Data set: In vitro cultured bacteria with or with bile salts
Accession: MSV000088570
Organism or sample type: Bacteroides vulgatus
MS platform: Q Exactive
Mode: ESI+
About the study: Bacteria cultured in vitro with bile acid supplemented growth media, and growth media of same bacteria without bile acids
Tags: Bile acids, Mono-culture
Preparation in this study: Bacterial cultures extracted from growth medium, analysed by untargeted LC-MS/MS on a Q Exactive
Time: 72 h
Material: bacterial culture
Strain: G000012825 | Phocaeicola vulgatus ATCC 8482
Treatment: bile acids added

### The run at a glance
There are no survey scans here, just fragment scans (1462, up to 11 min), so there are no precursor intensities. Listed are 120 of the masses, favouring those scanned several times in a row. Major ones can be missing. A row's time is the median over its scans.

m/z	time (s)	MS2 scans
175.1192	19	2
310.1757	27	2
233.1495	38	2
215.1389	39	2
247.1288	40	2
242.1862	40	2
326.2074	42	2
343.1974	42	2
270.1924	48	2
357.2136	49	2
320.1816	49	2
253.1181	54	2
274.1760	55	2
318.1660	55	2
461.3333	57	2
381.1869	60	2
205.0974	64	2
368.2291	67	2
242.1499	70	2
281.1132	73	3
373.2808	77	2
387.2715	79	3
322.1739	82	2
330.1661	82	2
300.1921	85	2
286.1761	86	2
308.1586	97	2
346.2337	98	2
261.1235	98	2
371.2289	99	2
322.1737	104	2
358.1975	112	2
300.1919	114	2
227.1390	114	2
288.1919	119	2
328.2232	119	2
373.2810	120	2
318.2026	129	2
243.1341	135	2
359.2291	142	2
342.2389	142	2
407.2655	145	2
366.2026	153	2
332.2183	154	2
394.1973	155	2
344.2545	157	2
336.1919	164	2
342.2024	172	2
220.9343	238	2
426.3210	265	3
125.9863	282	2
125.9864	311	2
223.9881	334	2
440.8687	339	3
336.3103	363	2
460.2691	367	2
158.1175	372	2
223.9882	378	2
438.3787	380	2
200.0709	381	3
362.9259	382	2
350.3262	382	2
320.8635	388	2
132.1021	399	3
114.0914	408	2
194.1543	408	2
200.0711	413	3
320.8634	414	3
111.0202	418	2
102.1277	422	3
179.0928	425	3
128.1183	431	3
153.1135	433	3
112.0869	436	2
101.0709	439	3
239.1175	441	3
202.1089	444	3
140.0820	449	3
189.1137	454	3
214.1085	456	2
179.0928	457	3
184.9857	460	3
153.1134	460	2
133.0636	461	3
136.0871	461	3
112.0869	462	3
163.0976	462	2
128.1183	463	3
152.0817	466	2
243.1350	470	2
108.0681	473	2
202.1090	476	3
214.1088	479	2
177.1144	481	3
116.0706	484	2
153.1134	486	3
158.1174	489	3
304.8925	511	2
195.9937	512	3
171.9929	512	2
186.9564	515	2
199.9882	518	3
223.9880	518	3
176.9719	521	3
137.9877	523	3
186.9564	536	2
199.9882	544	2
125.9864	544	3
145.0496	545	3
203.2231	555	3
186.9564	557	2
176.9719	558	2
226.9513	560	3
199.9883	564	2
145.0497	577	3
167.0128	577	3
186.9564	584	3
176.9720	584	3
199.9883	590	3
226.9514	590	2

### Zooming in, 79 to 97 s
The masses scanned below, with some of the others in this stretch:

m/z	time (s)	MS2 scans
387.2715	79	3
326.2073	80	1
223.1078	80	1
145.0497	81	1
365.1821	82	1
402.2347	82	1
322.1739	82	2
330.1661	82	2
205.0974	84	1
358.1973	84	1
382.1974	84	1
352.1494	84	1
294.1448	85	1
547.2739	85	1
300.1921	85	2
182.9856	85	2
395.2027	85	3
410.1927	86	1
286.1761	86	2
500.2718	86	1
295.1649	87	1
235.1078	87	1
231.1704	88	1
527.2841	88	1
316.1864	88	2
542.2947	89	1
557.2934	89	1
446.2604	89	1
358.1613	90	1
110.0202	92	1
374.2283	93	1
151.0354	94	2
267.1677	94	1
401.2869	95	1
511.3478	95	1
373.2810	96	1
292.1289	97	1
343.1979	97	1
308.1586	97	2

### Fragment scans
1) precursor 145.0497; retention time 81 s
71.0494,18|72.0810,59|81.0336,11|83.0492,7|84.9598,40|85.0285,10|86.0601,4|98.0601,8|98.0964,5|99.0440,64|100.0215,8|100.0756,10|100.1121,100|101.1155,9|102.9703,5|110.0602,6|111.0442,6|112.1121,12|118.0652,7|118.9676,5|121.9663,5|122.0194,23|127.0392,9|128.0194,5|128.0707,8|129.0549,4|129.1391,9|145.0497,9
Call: Ion formula C6H9O4+; adduct and structure open. Possibly formed in the source. Some main peaks are unassigned, so the spectrum may be mixed.

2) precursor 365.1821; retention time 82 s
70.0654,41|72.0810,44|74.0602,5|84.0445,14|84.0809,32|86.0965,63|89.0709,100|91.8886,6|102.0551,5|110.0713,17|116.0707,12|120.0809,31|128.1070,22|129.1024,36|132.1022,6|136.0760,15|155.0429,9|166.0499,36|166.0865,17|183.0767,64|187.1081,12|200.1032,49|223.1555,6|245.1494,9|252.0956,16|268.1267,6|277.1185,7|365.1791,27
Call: C17H25N4O5+; most likely C17H24N4O5 as [M+H]+. No structure assigned. Confidence 0.89.
Ranked candidates for C17H24N4O5 [M+H]+:
  Ala-Gln-Phe, CC(N)C(=O)NC(CCC(N)=O)C(=O)NC(Cc1ccccc1)C(=O)O (49%)
  other (51%)
Assigned peaks:
  365.1791 = C17H25N4O5+ precursor
  277.1185 = C14H17N2O4+ (C3H8N2O lost)
  245.1494 = C11H21N2O4+
  223.1555 = C11H19N4O+
  200.1032 = C8H14N3O3+
  187.1081 = C8H15N2O3+
  183.0767 = C8H11N2O3+
  166.0865 = C9H12NO2+
  166.0499 = C8H8NO3+
  136.0760 = C8H10NO+
  132.1022 = C6H14NO2+
  129.1024 = C6H13N2O+
  128.1070 = C7H14NO+
  120.0809 = C8H10N+
  116.0707 = C5H10NO2+
  110.0713 = C5H8N3+
  102.0551 = C4H8NO2+
  89.0709 = C3H9N2O+
  86.0965 = C5H12N+
  84.0809 = C5H10N+
  84.0445 = C4H6NO+
  74.0602 = C3H8NO+
  72.0810 = C4H10N+
  70.0654 = C4H8N+

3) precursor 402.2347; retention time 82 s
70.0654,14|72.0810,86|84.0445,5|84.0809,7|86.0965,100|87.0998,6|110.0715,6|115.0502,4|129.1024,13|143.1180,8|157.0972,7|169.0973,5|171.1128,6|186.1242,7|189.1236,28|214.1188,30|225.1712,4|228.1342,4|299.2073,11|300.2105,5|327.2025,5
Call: C17H32N5O6+; most likely C17H31N5O6 as [M+H]+. No structure assigned. Confidence 0.96.
Assigned peaks:
  327.2025 = C15H27N4O4+ (C2H5NO2 lost)
  299.2073 = C14H27N4O3+
  228.1342 = C10H18N3O3+
  225.1712 = C11H21N4O+
  214.1188 = C9H16N3O3+
  189.1236 = C8H17N2O3+
  186.1242 = C8H16N3O2+
  171.1128 = C8H15N2O2+
  169.0973 = C8H13N2O2+
  157.0972 = C7H13N2O2+
  143.1180 = C7H15N2O+
  129.1024 = C6H13N2O+
  115.0502 = C4H7N2O2+
  110.0715 = C5H8N3+
  86.0965 = C5H12N+
  84.0809 = C5H10N+
  84.0445 = C4H6NO+
  72.0810 = C4H10N+
  70.0654 = C4H8N+

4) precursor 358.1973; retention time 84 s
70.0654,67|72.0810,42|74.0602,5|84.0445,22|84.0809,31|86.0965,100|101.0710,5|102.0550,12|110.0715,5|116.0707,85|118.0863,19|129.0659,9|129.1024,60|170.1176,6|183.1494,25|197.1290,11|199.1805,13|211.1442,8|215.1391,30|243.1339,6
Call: [M+H]+ of C16H27N3O6; a weak lead is Ile-Glu-Pro, CCC(C)C(N)C(=O)NC(CCC(=O)O)C(=O)N1CCCC1C(=O)O or something close to it. Confidence 0.51. Class: Carboxylic acids and derivatives.
Assigned peaks:
  243.1339 = C11H19N2O4+
  215.1391 = C10H19N2O3+
  211.1442 = C11H19N2O2+
  199.1805 = C11H23N2O+
  197.1290 = C10H17N2O2+
  183.1494 = C10H19N2O+
  170.1176 = C9H16NO2+
  129.1024 = C6H13N2O+
  129.0659 = C5H9N2O2+
  118.0863 = C5H12NO2+
  116.0707 = C5H10NO2+
  110.0715 = C5H8N3+
  102.0550 = C4H8NO2+
  101.0710 = C4H9N2O+
  86.0965 = C5H12N+
  84.0809 = C5H10N+
  84.0445 = C4H6NO+
  74.0602 = C3H8NO+
  72.0810 = C4H10N+
  70.0654 = C4H8N+

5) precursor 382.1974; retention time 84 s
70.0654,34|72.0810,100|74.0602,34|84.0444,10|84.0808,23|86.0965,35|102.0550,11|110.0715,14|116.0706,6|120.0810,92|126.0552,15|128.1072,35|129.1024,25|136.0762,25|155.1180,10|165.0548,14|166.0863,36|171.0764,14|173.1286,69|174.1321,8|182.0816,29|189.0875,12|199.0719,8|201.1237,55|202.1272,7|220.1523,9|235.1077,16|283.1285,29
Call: C18H28N3O6+; most likely C18H27N3O6 as [M+H]+. No structure assigned. Confidence 0.97.
Ranked candidates for C18H27N3O6 [M+H]+:
  Val-Thr-Tyr, CC(C)C(N)C(=O)NC(C(=O)NC(Cc1ccc(O)cc1)C(=O)O)C(C)O (52%)
  Thr-Val-Tyr, CC(C)C(NC(=O)C(N)C(C)O)C(=O)NC(Cc1ccc(O)cc1)C(=O)O (3%)
  other (45%)
Assigned peaks:
  283.1285 = C13H19N2O5+ (C5H9NO lost)
  235.1077 = C12H15N2O3+
  201.1237 = C9H17N2O3+
  199.0719 = C8H11N2O4+
  189.0875 = C7H13N2O4+
  182.0816 = C9H12NO3+
  173.1286 = C8H17N2O2+
  171.0764 = C7H11N2O3+
  166.0863 = C9H12NO2+
  165.0548 = C9H9O3+
  155.1180 = C8H15N2O+
  136.0762 = C8H10NO+
  129.1024 = C6H13N2O+
  128.1072 = C7H14NO+
  126.0552 = C6H8NO2+
  120.0810 = C8H10N+
  116.0706 = C5H10NO2+
  110.0715 = C5H8N3+
  102.0550 = C4H8NO2+
  86.0965 = C5H12N+
  84.0808 = C5H10N+
  84.0444 = C4H6NO+
  74.0602 = C3H8NO+
  72.0810 = C4H10N+
  70.0654 = C4H8N+

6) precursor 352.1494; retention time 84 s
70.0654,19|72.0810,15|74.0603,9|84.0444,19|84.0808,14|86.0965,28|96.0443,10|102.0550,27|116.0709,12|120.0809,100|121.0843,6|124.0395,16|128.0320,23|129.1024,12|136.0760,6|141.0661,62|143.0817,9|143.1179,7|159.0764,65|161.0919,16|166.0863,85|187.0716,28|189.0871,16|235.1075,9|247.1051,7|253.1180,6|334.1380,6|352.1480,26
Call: [M+H]+ of C16H21N3O6; a weak lead is Gly-Glu-Phe, NCC(=O)NC(CCC(=O)O)C(=O)NC(Cc1ccccc1)C(=O)O or something close to it. Confidence 0.65. Class: Carboxylic acids and derivatives.
Assigned peaks:
  352.1480 = C16H22N3O6+ precursor
  253.1180 = C12H17N2O4+ (C4H5NO2 lost)
  235.1075 = C12H15N2O3+
  189.0871 = C7H13N2O4+
  187.0716 = C7H11N2O4+
  166.0863 = C9H12NO2+
  161.0919 = C6H13N2O3+
  159.0764 = C6H11N2O3+
  143.1179 = C7H15N2O+
  143.0817 = C6H11N2O2+
  141.0661 = C6H9N2O2+
  136.0760 = C8H10NO+
  129.1024 = C6H13N2O+
  124.0395 = C6H6NO2+
  120.0809 = C8H10N+
  116.0709 = C5H10NO2+
  102.0550 = C4H8NO2+
  96.0443 = C5H6NO+
  86.0965 = C5H12N+
  84.0808 = C5H10N+
  84.0444 = C4H6NO+
  74.0603 = C3H8NO+
  72.0810 = C4H10N+
  70.0654 = C4H8N+

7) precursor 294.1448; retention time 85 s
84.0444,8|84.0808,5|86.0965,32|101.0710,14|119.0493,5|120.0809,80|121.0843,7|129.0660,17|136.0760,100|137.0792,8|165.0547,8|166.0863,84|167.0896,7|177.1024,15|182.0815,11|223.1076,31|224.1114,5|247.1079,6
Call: [M+H]+ of C14H19N3O4; a weak lead is Ala-Gly-Phe, CC(N)C(=O)NCC(=O)NC(Cc1ccccc1)C(=O)O or something close to it. Confidence 0.52.
Ranked candidates for C14H19N3O4 [M+H]+:
  Ala-Gly-Phe, CC(N)C(=O)NCC(=O)NC(Cc1ccccc1)C(=O)O (36%)
  other (64%)
Assigned peaks:
  247.1079 = C13H15N2O3+ (CH5NO lost)
  223.1076 = C11H15N2O3+ (C3H5NO lost)
  182.0815 = C9H12NO3+
  177.1024 = C10H13N2O+
  166.0863 = C9H12NO2+
  165.0547 = C9H9O3+
  136.0760 = C8H10NO+
  129.0660 = C5H9N2O2+
  120.0809 = C8H10N+
  119.0493 = C8H7O+
  101.0710 = C4H9N2O+
  86.0965 = C5H12N+
  84.0808 = C5H10N+
  84.0444 = C4H6NO+

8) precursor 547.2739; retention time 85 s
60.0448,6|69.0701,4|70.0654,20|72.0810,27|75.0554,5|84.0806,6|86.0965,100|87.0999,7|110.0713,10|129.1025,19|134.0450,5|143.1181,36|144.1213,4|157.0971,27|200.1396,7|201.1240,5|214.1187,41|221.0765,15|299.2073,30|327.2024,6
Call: Low-mass fragments fit 157.0971 C7H13N2O2+, 143.1181 C7H15N2O+, 129.1025 C6H13N2O+, 110.0713 C5H8N3+, 86.0965 C5H12N+, 84.0806 C5H10N+, 72.0810 C4H10N+, 70.0654 C4H8N+, 60.0448 C2H6NO+. Formula candidates: C20H44N4O11P+, score 0.16. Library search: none.

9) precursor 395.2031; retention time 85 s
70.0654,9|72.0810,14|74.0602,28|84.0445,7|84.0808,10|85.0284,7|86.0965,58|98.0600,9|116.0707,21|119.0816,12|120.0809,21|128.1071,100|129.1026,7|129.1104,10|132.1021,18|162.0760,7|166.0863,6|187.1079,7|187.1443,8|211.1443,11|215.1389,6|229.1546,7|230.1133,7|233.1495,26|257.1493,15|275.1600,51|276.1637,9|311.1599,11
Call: Tentative composition C16H31N2O9+. Confidence 0.64.
Assigned peaks:
  311.1599 = C15H23N2O5+
  275.1600 = C12H23N2O5+
  257.1493 = C12H21N2O4+
  233.1495 = C10H21N2O4+
  229.1546 = C11H21N2O3+
  215.1389 = C10H19N2O3+
  211.1443 = C11H19N2O2+
  187.1443 = C9H19N2O2+
  187.1079 = C8H15N2O3+
  166.0863 = C9H12NO2+
  162.0760 = C6H12NO4+
  132.1021 = C6H14NO2+
  129.1026 = C6H13N2O+
  128.1071 = C7H14NO+
  120.0809 = C8H10N+
  119.0816 = C4H11N2O2+
  116.0707 = C5H10NO2+
  98.0600 = C5H8NO+
  86.0965 = C5H12N+
  85.0284 = C4H5O2+
  84.0808 = C5H10N+
  84.0445 = C4H6NO+
  74.0602 = C3H8NO+
  72.0810 = C4H10N+
  70.0654 = C4H8N+

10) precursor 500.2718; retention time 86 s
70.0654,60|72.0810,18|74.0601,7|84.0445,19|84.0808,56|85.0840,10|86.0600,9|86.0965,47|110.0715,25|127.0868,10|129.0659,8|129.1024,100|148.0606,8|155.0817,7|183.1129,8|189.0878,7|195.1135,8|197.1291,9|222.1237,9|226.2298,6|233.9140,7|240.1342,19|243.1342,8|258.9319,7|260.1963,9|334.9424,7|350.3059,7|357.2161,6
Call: Tentative composition C22H38N5O8+. Confidence 0.79.
Assigned peaks:
  260.1963 = C12H26N3O3+
  243.1342 = C11H19N2O4+
  240.1342 = C11H18N3O3+
  222.1237 = C11H16N3O2+
  197.1291 = C10H17N2O2+
  195.1135 = C10H15N2O2+
  189.0878 = C7H13N2O4+
  183.1129 = C9H15N2O2+
  155.0817 = C7H11N2O2+
  148.0606 = C5H10NO4+
  129.1024 = C6H13N2O+
  129.0659 = C5H9N2O2+
  127.0868 = C6H11N2O+
  110.0715 = C5H8N3+
  86.0965 = C5H12N+
  86.0600 = C4H8NO+
  84.0808 = C5H10N+
  84.0445 = C4H6NO+
  74.0601 = C3H8NO+
  72.0810 = C4H10N+
  70.0654 = C4H8N+

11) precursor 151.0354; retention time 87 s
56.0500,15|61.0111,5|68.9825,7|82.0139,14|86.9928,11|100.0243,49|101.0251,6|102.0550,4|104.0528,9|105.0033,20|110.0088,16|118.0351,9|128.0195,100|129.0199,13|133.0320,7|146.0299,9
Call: Reads as magnesium adduct ion (MgC5H7N2O2+). Confidence 0.79.

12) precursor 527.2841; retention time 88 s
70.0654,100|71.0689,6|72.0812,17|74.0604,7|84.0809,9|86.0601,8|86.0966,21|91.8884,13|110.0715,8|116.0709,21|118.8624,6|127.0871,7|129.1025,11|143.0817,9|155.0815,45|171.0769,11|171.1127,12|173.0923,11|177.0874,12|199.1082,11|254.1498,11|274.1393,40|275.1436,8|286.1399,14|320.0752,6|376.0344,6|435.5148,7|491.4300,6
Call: Low-mass fragments fit 173.0923 C7H13N2O3+, 171.1127 C8H15N2O2+, 171.0769 C7H11N2O3+, 155.0815 C7H11N2O2+, 143.0817 C6H11N2O2+, 129.1025 C6H13N2O+, 127.0871 C6H11N2O+, 116.0709 C5H10NO2+, 110.0715 C5H8N3+, 86.0966 C5H12N+, 86.0601 C4H8NO+, 84.0809 C5H10N+, 74.0604 C3H8NO+, 72.0812 C4H10N+, 70.0654 C4H8N+. No formula scored well. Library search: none.

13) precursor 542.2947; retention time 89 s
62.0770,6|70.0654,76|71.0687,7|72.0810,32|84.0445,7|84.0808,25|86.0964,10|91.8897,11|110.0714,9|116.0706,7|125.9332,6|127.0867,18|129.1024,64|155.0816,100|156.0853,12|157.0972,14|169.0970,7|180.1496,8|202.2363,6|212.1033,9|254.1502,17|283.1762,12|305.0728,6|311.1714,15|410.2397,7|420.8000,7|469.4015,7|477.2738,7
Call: C23H40N7O8+; most likely C23H39N7O8 as [M+H]+. No structure assigned. A better scan would help confirm this. Confidence 0.72.
Assigned peaks:
  410.2397 = C19H32N5O5+
  305.0728 = C9H13N4O8+
  254.1502 = C12H20N3O3+
  212.1033 = C9H14N3O3+
  180.1496 = C10H18N3+
  169.0970 = C8H13N2O2+
  157.0972 = C7H13N2O2+
  155.0816 = C7H11N2O2+
  129.1024 = C6H13N2O+
  127.0867 = C6H11N2O+
  116.0706 = C5H10NO2+
  110.0714 = C5H8N3+
  86.0964 = C5H12N+
  84.0808 = C5H10N+
  84.0445 = C4H6NO+
  72.0810 = C4H10N+
  70.0654 = C4H8N+

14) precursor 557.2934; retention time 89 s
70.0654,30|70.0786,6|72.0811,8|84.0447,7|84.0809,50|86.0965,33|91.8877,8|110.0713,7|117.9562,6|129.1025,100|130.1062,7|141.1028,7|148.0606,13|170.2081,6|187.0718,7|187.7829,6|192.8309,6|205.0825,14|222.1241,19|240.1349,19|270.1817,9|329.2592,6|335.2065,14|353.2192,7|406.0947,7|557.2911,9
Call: Ion formula C24H41N6O9+; adduct and structure open. Confidence 0.94. Class: Polypeptides.
Assigned peaks:
  557.2911 = C24H41N6O9+ precursor
  353.2192 = C17H29N4O4+
  335.2065 = C16H31O7+
  329.2592 = C21H33N2O+
  270.1817 = C13H24N3O3+
  240.1349 = C11H18N3O3+
  222.1241 = C11H16N3O2+
  187.0718 = C7H11N2O4+
  148.0606 = C5H10NO4+
  141.1028 = C7H13N2O+
  129.1025 = C6H13N2O+
  110.0713 = C5H8N3+
  86.0965 = C5H12N+
  84.0809 = C5H10N+
  84.0447 = C4H6NO+
  72.0811 = C4H10N+
  70.0654 = C4H8N+

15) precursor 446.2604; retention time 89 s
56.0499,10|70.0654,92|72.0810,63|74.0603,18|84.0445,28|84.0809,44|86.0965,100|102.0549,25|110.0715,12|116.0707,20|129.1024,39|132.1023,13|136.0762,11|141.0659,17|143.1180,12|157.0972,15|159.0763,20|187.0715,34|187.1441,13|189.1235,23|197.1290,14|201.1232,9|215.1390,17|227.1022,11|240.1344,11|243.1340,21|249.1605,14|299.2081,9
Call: Low-mass fragments fit 159.0763 C6H11N2O3+, 157.0972 C7H13N2O2+, 143.1180 C7H15N2O+, 141.0659 C6H9N2O2+, 136.0762 C8H10NO+, 132.1023 C6H14NO2+, 129.1024 C6H13N2O+, 116.0707 C5H10NO2+, 110.0715 C5H8N3+, 102.0549 C4H8NO2+, 86.0965 C5H12N+, 84.0809 C5H10N+, 84.0445 C4H6NO+, 74.0603 C3H8NO+, 72.0810 C4H10N+, 70.0654 C4H8N+, 56.0499 C3H6N+. Formula candidates: C19H36N5O7+, score 0.28. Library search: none.

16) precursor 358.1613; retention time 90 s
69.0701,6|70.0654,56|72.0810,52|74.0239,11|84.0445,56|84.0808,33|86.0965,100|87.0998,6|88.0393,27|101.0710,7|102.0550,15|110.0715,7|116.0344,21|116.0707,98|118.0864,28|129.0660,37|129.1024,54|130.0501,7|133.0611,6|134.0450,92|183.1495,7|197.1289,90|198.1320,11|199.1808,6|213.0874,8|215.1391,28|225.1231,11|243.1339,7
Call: C15H24N3O7+; most likely C15H23N3O7 as [M+H]+. No structure assigned. Confidence 0.78.
Assigned peaks:
  243.1339 = C11H19N2O4+
  225.1231 = C11H17N2O3+
  215.1391 = C10H19N2O3+
  213.0874 = C9H13N2O4+
  197.1289 = C10H17N2O2+
  183.1495 = C10H19N2O+
  134.0450 = C4H8NO4+
  133.0611 = C4H9N2O3+
  130.0501 = C5H8NO3+
  129.1024 = C6H13N2O+
  129.0660 = C5H9N2O2+
  118.0864 = C5H12NO2+
  116.0707 = C5H10NO2+
  116.0344 = C4H6NO3+
  110.0715 = C5H8N3+
  102.0550 = C4H8NO2+
  101.0710 = C4H9N2O+
  88.0393 = C3H6NO2+
  86.0965 = C5H12N+
  84.0808 = C5H10N+
  84.0445 = C4H6NO+
  74.0239 = C2H4NO2+
  72.0810 = C4H10N+
  70.0654 = C4H8N+
  69.0701 = C5H9+

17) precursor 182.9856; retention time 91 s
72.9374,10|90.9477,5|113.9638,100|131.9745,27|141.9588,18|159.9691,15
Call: Likely inorganic or metal-containing ion. Confidence 0.80.

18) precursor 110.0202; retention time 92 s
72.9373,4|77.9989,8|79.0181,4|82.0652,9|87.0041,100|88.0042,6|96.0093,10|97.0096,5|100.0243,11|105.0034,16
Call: Likely inorganic or metal-containing ion. Confidence 0.91.

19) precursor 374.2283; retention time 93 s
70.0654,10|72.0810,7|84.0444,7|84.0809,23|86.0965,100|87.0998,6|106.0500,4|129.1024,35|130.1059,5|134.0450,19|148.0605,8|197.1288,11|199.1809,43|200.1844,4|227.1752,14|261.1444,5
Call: [M+H]+ of C17H31N3O6; a weak lead is Ile-Ile-Glu, CCC(C)C(N)C(=O)NC(C(=O)NC(CCC(=O)O)C(=O)O)C(C)CC or something close to it. Confidence 0.51.
Ranked candidates for C17H31N3O6 [M+H]+:
  Ile-Ile-Glu, CCC(C)C(N)C(=O)NC(C(=O)NC(CCC(=O)O)C(=O)O)C(C)CC (16%)
  Leu-Leu-Glu, CC(C)CC(N)C(=O)NC(CC(C)C)C(=O)NC(CCC(=O)O)C(=O)O (10%)
  Ile-Leu-Glu, CCC(C)C(N)C(=O)NC(CC(C)C)C(=O)NC(CCC(=O)O)C(=O)O (7%)
  Leu-Ile-Glu, CCC(C)C(NC(=O)C(N)CC(C)C)C(=O)NC(CCC(=O)O)C(=O)O (5%)
  other (62%)
Assigned peaks:
  261.1444 = C11H21N2O5+
  227.1752 = C12H23N2O2+
  199.1809 = C11H23N2O+
  197.1288 = C10H17N2O2+
  148.0605 = C5H10NO4+
  134.0450 = C4H8NO4+
  129.1024 = C6H13N2O+
  106.0500 = C3H8NO3+
  86.0965 = C5H12N+
  84.0809 = C5H10N+
  84.0444 = C4H6NO+
  72.0810 = C4H10N+
  70.0654 = C4H8N+

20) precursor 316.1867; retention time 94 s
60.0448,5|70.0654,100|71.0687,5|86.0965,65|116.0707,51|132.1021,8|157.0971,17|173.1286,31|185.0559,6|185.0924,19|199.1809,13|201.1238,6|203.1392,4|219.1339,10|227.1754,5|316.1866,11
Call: C14H26N3O5+; most likely C14H25N3O5 as [M+H]+. No structure assigned. Confidence 0.98.
Ranked candidates for C14H25N3O5 [M+H]+:
  Ser-Ile-Pro, CCC(C)C(NC(=O)C(N)CO)C(=O)N1CCCC1C(=O)O (17%)
  Ser-Leu-Pro, CC(C)CC(NC(=O)C(N)CO)C(=O)N1CCCC1C(=O)O (5%)
  Ile-Ser-Pro, CCC(C)C(N)C(=O)NC(CO)C(=O)N1CCCC1C(=O)O (5%)
  other (73%)
Assigned peaks:
  316.1866 = C14H26N3O5+ precursor
  227.1754 = C12H23N2O2+ (C2H3NO3 lost)
  219.1339 = C9H19N2O4+ (C5H7NO lost)
  203.1392 = C9H19N2O3+
  201.1238 = C9H17N2O3+
  199.1809 = C11H23N2O+
  185.0924 = C8H13N2O3+
  185.0559 = C7H9N2O4+
  173.1286 = C8H17N2O2+
  157.0971 = C7H13N2O2+
  132.1021 = C6H14NO2+
  116.0707 = C5H10NO2+
  86.0965 = C5H12N+
  70.0654 = C4H8N+
  60.0448 = C2H6NO+

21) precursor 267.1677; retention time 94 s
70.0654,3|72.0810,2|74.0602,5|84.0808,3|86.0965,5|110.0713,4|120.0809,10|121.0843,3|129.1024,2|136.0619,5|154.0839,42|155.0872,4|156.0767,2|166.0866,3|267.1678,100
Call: C12H24N2NaO3+; most likely C12H24N2O3 as [M+Na]+. No structure assigned. Confidence 0.93. Class: Carboxylic acids and derivatives.
Ranked candidates for C12H24N2O3 [M+Na]+:
  Isoleucylisoleucine, CCC(C)C(N)C(=O)NC(C(=O)O)C(C)CC (6%)
  H-Ile-Leu-OH, CCC(C)C(N)C(=O)NC(CC(C)C)C(=O)O (4%)
  Leucylleucine, CC(C)CC(N)C(=O)NC(CC(C)C)C(=O)O (4%)
  other (86%)
Assigned peaks:
  267.1678 = C12H24N2NaO3+ precursor
  166.0866 = C9H12NO2+
  154.0839 = C6H13NNaO2+
  129.1024 = C6H13N2O+
  120.0809 = C8H10N+
  86.0965 = C5H12N+
  84.0808 = C5H10N+
  74.0602 = C3H8NO+
  72.0810 = C4H10N+
  70.0654 = C4H8N+

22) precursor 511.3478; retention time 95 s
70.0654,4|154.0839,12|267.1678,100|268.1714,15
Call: Elutes with scan 21, and together they fit one molecule, C12H24N2O3, as [M+Na]+ there and [2M+Na]+ here. [2M+Na]+ of C12H24N2O3; a weak lead is Leucylleucine, CC(C)CC(N)C(=O)NC(CC(C)C)C(=O)O or something close to it. Confidence 0.51. Class: Carboxylic acids and derivatives. Another ion of the same compound would help confirm this.
Assigned peaks:
  267.1678 = C12H24N2NaO3+
  154.0839 = C6H13NNaO2+
  70.0654 = C4H8N+

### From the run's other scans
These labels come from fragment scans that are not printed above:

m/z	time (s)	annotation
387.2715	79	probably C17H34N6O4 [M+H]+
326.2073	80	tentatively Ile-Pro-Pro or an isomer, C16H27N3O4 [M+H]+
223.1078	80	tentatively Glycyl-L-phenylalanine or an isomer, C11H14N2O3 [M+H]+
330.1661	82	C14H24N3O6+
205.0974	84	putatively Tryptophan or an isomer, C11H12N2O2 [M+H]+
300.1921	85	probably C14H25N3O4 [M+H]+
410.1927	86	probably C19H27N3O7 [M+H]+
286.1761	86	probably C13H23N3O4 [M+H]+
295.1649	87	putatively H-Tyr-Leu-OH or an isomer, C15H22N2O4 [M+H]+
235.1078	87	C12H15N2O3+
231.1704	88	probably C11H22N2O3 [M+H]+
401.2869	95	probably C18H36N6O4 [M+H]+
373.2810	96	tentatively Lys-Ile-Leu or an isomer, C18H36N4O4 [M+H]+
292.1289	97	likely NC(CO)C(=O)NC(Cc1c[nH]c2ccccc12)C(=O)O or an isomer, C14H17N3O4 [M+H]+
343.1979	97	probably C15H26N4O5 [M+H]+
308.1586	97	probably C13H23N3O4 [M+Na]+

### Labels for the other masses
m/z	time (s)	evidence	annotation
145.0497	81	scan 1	probably C6H9O4+ (the spectrum may be mixed)
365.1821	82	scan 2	probably C17H24N4O5 [M+H]+
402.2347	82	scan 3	probably C17H31N5O6 [M+H]+
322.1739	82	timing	probably [M+Na]+ of the molecule that gives 300.1921 (C14H25N3O4)
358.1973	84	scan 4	tentatively Ile-Glu-Pro or an isomer, C16H27N3O6 [M+H]+
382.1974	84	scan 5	probably C18H27N3O6 [M+H]+
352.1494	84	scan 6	tentatively Gly-Glu-Phe or an isomer, C16H21N3O6 [M+H]+
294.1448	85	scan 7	tentatively Ala-Gly-Phe or an isomer, C14H19N3O4 [M+H]+
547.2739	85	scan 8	unassigned
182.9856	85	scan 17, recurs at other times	probably an inorganic or metal-containing ion (perhaps background, or a peak's tail)
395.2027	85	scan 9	tentatively C16H31N2O9+
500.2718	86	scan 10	tentatively C22H38N5O8+
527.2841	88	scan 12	unassigned
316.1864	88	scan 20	probably C14H25N3O5 [M+H]+
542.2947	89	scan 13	probably C23H39N7O8 [M+H]+
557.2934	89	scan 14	C24H41N6O9+
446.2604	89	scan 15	unassigned
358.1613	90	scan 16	probably C15H23N3O7 [M+H]+
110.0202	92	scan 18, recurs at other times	probably an inorganic or metal-containing ion (perhaps background, or a peak's tail)
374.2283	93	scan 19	tentatively Ile-Ile-Glu or an isomer, C17H31N3O6 [M+H]+
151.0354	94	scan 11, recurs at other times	probably a magnesium adduct ion (perhaps background, or a peak's tail)
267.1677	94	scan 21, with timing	probably [M+Na]+ of the molecule that gives 511.3478 (tentatively Leucylleucine or an isomer)
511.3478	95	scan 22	tentatively Leucylleucine or an isomer, C12H24N2O3 [2M+Na]+

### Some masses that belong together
- At 85 s, 2 masses probably come from one molecule, C14H25N3O4: 300.1921 [M+H]+ and 322.1739 [M+Na]+.
- At 95 s, 2 masses probably come from one molecule, tentatively Leucylleucine or an isomer (C12H24N2O3): 511.3478 [2M+Na]+ and 267.1677 [M+Na]+.